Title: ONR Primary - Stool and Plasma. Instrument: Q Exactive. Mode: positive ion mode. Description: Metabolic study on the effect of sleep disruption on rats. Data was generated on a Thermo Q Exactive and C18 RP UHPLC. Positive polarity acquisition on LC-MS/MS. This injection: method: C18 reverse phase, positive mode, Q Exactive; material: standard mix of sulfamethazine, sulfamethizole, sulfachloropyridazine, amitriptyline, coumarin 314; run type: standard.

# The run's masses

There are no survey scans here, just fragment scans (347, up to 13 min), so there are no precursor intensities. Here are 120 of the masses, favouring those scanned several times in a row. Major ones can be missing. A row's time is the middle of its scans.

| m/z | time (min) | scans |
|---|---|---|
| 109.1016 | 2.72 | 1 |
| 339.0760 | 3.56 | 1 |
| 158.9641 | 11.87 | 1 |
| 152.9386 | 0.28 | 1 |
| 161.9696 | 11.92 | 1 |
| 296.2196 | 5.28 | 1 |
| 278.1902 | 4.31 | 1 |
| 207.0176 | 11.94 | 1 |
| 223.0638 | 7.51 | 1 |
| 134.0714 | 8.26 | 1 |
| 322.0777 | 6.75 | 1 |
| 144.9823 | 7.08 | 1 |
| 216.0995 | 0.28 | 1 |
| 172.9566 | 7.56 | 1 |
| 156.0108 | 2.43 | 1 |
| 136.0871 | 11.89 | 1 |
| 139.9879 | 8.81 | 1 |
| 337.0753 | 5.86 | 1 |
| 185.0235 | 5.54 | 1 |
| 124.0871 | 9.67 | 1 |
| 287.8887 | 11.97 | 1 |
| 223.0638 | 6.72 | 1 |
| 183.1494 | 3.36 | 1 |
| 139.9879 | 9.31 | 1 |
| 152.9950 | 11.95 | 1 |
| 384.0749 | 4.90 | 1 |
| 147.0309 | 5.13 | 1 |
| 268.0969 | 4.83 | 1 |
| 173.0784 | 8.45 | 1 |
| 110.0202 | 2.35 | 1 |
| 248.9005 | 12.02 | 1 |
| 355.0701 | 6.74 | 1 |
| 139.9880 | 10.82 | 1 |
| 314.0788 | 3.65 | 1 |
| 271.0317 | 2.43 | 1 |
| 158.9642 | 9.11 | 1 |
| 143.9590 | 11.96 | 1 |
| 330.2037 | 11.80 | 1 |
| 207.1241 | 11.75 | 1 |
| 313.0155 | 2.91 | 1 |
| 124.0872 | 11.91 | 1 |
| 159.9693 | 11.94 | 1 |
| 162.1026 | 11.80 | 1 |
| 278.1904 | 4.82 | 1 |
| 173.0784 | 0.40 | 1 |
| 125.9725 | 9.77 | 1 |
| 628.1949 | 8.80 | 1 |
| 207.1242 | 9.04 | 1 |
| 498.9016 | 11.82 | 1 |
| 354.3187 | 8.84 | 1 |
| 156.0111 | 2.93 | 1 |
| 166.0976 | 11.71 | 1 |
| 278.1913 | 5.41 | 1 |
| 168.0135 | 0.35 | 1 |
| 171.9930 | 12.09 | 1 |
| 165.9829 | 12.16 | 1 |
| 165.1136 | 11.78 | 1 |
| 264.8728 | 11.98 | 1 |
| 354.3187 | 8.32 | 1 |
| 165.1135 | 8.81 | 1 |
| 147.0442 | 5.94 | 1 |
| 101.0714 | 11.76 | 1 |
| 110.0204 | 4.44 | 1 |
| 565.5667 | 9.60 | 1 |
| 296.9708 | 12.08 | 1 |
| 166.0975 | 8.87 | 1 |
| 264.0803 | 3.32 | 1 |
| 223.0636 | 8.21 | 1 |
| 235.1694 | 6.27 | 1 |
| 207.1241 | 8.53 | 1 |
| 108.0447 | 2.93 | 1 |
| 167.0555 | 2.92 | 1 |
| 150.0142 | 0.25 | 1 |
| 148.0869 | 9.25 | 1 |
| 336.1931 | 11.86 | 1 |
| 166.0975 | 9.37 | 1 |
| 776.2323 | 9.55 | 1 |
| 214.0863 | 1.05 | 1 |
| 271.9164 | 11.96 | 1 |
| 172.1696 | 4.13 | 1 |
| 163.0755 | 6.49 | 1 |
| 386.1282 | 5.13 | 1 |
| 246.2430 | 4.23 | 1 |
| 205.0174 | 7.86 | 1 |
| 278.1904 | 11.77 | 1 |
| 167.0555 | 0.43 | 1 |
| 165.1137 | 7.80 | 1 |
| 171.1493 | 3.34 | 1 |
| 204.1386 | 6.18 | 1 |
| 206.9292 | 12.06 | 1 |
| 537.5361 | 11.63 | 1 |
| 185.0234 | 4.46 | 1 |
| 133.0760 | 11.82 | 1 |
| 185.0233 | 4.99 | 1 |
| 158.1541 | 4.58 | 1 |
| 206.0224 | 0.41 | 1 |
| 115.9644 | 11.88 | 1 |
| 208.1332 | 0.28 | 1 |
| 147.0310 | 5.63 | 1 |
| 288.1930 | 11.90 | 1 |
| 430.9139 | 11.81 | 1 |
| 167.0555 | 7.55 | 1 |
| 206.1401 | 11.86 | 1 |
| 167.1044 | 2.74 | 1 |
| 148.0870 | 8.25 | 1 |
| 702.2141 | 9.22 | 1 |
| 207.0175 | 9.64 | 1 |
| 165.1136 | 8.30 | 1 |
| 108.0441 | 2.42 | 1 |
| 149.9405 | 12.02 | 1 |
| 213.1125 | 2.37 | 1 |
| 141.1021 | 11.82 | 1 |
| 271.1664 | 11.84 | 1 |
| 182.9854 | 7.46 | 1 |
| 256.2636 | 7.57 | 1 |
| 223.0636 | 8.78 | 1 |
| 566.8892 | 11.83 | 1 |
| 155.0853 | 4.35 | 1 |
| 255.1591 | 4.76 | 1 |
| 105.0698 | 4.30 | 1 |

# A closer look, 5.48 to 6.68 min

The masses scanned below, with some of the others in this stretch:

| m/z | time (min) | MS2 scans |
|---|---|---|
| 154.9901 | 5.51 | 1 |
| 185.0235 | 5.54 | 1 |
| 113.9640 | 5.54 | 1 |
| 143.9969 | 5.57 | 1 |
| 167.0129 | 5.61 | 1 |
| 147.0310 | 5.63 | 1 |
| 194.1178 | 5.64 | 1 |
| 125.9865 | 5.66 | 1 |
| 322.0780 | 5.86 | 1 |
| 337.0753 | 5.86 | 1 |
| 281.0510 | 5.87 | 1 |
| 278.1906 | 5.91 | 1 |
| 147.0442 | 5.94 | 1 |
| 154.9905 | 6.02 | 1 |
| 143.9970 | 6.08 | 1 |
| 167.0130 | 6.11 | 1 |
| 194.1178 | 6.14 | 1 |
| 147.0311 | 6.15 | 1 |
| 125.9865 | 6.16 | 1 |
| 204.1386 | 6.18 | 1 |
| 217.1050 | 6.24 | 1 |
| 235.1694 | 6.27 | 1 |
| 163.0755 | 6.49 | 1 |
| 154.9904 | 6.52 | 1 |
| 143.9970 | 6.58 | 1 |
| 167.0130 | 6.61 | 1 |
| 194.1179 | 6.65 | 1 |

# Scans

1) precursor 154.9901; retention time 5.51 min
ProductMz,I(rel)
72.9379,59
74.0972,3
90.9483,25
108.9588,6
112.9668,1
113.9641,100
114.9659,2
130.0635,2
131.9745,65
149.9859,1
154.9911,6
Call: Reads as inorganic or metal-containing ion.

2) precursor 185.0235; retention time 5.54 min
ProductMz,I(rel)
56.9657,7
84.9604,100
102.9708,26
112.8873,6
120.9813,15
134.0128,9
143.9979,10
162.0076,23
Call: Reads as calcium adduct ion (CaC5H9N2O3+).

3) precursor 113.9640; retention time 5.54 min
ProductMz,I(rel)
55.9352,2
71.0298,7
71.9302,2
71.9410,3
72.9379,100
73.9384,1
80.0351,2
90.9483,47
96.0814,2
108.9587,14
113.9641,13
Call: Reads as iron adduct ion (FeC2H4NO+).

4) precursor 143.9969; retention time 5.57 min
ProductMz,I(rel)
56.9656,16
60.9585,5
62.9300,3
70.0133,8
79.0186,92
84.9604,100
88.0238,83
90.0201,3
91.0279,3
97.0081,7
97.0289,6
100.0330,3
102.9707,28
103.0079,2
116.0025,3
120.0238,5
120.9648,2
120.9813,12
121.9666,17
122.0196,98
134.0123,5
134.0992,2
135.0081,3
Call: Low-mass fragments fit 97.0289 C5H5O2+, 79.0186 C5H3O+. No confident formula. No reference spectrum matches.

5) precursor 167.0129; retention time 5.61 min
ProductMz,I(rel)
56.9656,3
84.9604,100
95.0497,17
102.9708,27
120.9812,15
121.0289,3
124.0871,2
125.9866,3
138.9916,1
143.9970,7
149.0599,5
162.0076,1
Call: Reads as inorganic or metal-containing ion.

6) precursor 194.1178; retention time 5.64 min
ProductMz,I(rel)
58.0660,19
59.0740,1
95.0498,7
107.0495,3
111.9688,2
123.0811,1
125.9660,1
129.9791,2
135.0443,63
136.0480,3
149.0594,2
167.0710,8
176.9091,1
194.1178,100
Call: Tentatively (4-carboxyphenyl)methyl-trimethylazanium, C[N+](C)(C)Cc1ccc(C(=O)O)cc1 (C11H16NO2, [M]+).
Candidates for C11H16NO2 [M]+, with the chance of each: (4-carboxyphenyl)methyl-trimethylazanium, C[N+](C)(C)Cc1ccc(C(=O)O)cc1: 57%; (3-carboxyphenyl)methyl-trimethylazanium, C[N+](C)(C)Cc1cccc(C(=O)O)c1: 6%; something else: 37%
Peaks: m/z 194.1178 C11H16NO2+ (precursor); m/z 135.0443 C8H7O2+; m/z 107.0495 C7H7O+; m/z 95.0498 C6H7O+; m/z 58.0660 C3H8N+

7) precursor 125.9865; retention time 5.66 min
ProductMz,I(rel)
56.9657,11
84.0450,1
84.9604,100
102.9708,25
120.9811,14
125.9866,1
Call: Reads as calcium adduct ion (CaC3H4NO2+).

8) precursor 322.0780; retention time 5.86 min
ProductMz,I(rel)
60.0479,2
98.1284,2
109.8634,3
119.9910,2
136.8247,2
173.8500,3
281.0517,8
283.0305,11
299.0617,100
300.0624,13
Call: Reads as siloxane background ion.

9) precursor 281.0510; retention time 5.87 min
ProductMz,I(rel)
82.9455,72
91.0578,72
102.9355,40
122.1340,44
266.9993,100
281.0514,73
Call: Reads as siloxane background ion. A better scan would help confirm this.

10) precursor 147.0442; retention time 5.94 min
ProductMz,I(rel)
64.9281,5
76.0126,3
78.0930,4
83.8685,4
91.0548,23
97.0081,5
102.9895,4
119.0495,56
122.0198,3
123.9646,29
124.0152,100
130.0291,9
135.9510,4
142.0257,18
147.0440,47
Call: The ion is C9H7O2+. Some main peaks are unassigned, so the spectrum may be mixed.

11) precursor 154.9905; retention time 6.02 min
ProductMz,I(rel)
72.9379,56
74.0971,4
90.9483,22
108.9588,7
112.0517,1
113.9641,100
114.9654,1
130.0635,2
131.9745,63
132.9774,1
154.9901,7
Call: Reads as inorganic or metal-containing ion.

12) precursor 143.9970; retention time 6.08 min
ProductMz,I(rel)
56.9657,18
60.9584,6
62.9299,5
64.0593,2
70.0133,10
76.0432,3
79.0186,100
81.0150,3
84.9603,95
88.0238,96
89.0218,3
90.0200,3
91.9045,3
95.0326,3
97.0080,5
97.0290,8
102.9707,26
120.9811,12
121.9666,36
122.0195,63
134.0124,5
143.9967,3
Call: Low-mass fragments fit 97.0290 C5H5O2+, 79.0186 C5H3O+. No confident formula. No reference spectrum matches.

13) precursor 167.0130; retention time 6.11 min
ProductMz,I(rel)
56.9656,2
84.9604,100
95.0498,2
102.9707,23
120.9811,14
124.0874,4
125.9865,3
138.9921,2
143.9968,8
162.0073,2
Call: Reads as inorganic or metal-containing ion.

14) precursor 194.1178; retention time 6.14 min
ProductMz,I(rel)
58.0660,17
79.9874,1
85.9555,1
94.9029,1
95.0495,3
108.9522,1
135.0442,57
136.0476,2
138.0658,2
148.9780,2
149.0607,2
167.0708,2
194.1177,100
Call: Tentative composition C11H16NO2+.
Candidates for C11H16NO2 [M]+, with the chance of each: (3-carboxyphenyl)methyl-trimethylazanium, C[N+](C)(C)Cc1cccc(C(=O)O)c1: 47%; (4-carboxyphenyl)methyl-trimethylazanium, C[N+](C)(C)Cc1ccc(C(=O)O)cc1: 5%; something else: 48%
Peaks: m/z 194.1177 C11H16NO2+ (precursor); m/z 135.0442 C8H7O2+; m/z 95.0495 C6H7O+; m/z 58.0660 C3H8N+

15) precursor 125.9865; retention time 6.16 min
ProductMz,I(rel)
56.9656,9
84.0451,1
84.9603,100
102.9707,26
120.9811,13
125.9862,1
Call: Reads as calcium adduct ion (CaC3H4NO2+).

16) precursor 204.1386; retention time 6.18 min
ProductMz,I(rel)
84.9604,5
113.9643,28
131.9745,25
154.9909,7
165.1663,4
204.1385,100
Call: Tentative composition C13H18NO+. Another ion of the same compound would help confirm this.

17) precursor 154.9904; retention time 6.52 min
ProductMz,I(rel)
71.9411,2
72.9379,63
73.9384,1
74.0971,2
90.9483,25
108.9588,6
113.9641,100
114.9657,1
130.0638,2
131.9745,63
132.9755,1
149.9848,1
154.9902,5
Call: Reads as inorganic or metal-containing ion.

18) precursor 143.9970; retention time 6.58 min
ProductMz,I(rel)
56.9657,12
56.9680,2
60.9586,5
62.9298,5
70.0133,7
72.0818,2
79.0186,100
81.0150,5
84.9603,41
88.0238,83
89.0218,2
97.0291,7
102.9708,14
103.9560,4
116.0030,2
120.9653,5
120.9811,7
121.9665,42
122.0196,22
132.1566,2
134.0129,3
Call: Low-mass fragments fit 97.0291 C5H5O2+, 79.0186 C5H3O+. No confident formula. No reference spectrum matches.

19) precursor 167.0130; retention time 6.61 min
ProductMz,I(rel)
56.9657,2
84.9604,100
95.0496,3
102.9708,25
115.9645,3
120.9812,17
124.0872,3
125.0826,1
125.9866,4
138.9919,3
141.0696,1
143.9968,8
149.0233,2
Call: Reads as inorganic or metal-containing ion.

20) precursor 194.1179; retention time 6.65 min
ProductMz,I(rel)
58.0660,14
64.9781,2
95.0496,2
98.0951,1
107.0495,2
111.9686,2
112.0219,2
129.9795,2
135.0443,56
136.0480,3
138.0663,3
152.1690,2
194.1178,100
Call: Tentatively (4-carboxyphenyl)methyl-trimethylazanium, C[N+](C)(C)Cc1ccc(C(=O)O)cc1 (C11H16NO2, [M]+).
Candidates for C11H16NO2 [M]+, with the chance of each: (4-carboxyphenyl)methyl-trimethylazanium, C[N+](C)(C)Cc1ccc(C(=O)O)cc1: 57%; (3-carboxyphenyl)methyl-trimethylazanium, C[N+](C)(C)Cc1cccc(C(=O)O)c1: 6%; something else: 37%
Peaks: m/z 194.1178 C11H16NO2+ (precursor); m/z 135.0443 C8H7O2+; m/z 58.0660 C3H8N+

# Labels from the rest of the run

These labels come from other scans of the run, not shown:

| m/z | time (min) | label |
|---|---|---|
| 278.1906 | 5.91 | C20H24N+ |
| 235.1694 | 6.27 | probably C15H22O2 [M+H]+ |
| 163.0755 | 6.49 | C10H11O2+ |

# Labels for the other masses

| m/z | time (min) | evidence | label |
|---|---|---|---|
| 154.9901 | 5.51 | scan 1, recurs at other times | probably an inorganic or metal-containing ion (perhaps background, or a peak's tail) |
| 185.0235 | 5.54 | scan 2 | probably a calcium adduct ion |
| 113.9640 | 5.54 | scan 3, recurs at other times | probably an iron adduct ion (perhaps background, or a peak's tail) |
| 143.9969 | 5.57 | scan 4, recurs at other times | unknown (perhaps background, or a peak's tail) |
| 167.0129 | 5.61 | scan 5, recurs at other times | probably an inorganic or metal-containing ion (perhaps background, or a peak's tail) |
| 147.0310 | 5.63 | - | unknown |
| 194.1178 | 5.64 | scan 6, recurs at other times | tentatively (4-carboxyphenyl)methyl-trimethylazanium, C11H16NO2 [M]+, usually a lab contaminant (perhaps background, or a peak's tail) |
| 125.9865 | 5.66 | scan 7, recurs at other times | probably a calcium adduct ion (perhaps background, or a peak's tail) |
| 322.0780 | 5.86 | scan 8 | probably a siloxane background ion |
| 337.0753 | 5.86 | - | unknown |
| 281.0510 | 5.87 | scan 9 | probably a siloxane background ion |
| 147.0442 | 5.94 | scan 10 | probably C9H7O2+ (the spectrum may be mixed) |
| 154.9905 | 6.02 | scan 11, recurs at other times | probably an inorganic or metal-containing ion (perhaps background, or a peak's tail) |
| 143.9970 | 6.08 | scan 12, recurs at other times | unknown (perhaps background, or a peak's tail) |
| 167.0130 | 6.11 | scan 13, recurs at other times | probably an inorganic or metal-containing ion (perhaps background, or a peak's tail) |
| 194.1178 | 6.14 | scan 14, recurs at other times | tentatively C11H16NO2+ (perhaps background, or a peak's tail) |
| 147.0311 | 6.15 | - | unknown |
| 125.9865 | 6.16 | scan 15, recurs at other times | probably a calcium adduct ion (perhaps background, or a peak's tail) |
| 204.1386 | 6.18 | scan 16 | tentatively C13H18NO+ |
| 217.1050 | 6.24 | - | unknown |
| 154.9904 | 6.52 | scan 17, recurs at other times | probably an inorganic or metal-containing ion (perhaps background, or a peak's tail) |
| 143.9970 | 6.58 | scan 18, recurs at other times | unknown (perhaps background, or a peak's tail) |
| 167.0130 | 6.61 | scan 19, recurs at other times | probably an inorganic or metal-containing ion (perhaps background, or a peak's tail) |
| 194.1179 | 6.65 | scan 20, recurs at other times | tentatively (4-carboxyphenyl)methyl-trimethylazanium, C11H16NO2 [M]+, usually a lab contaminant (perhaps background, or a peak's tail) |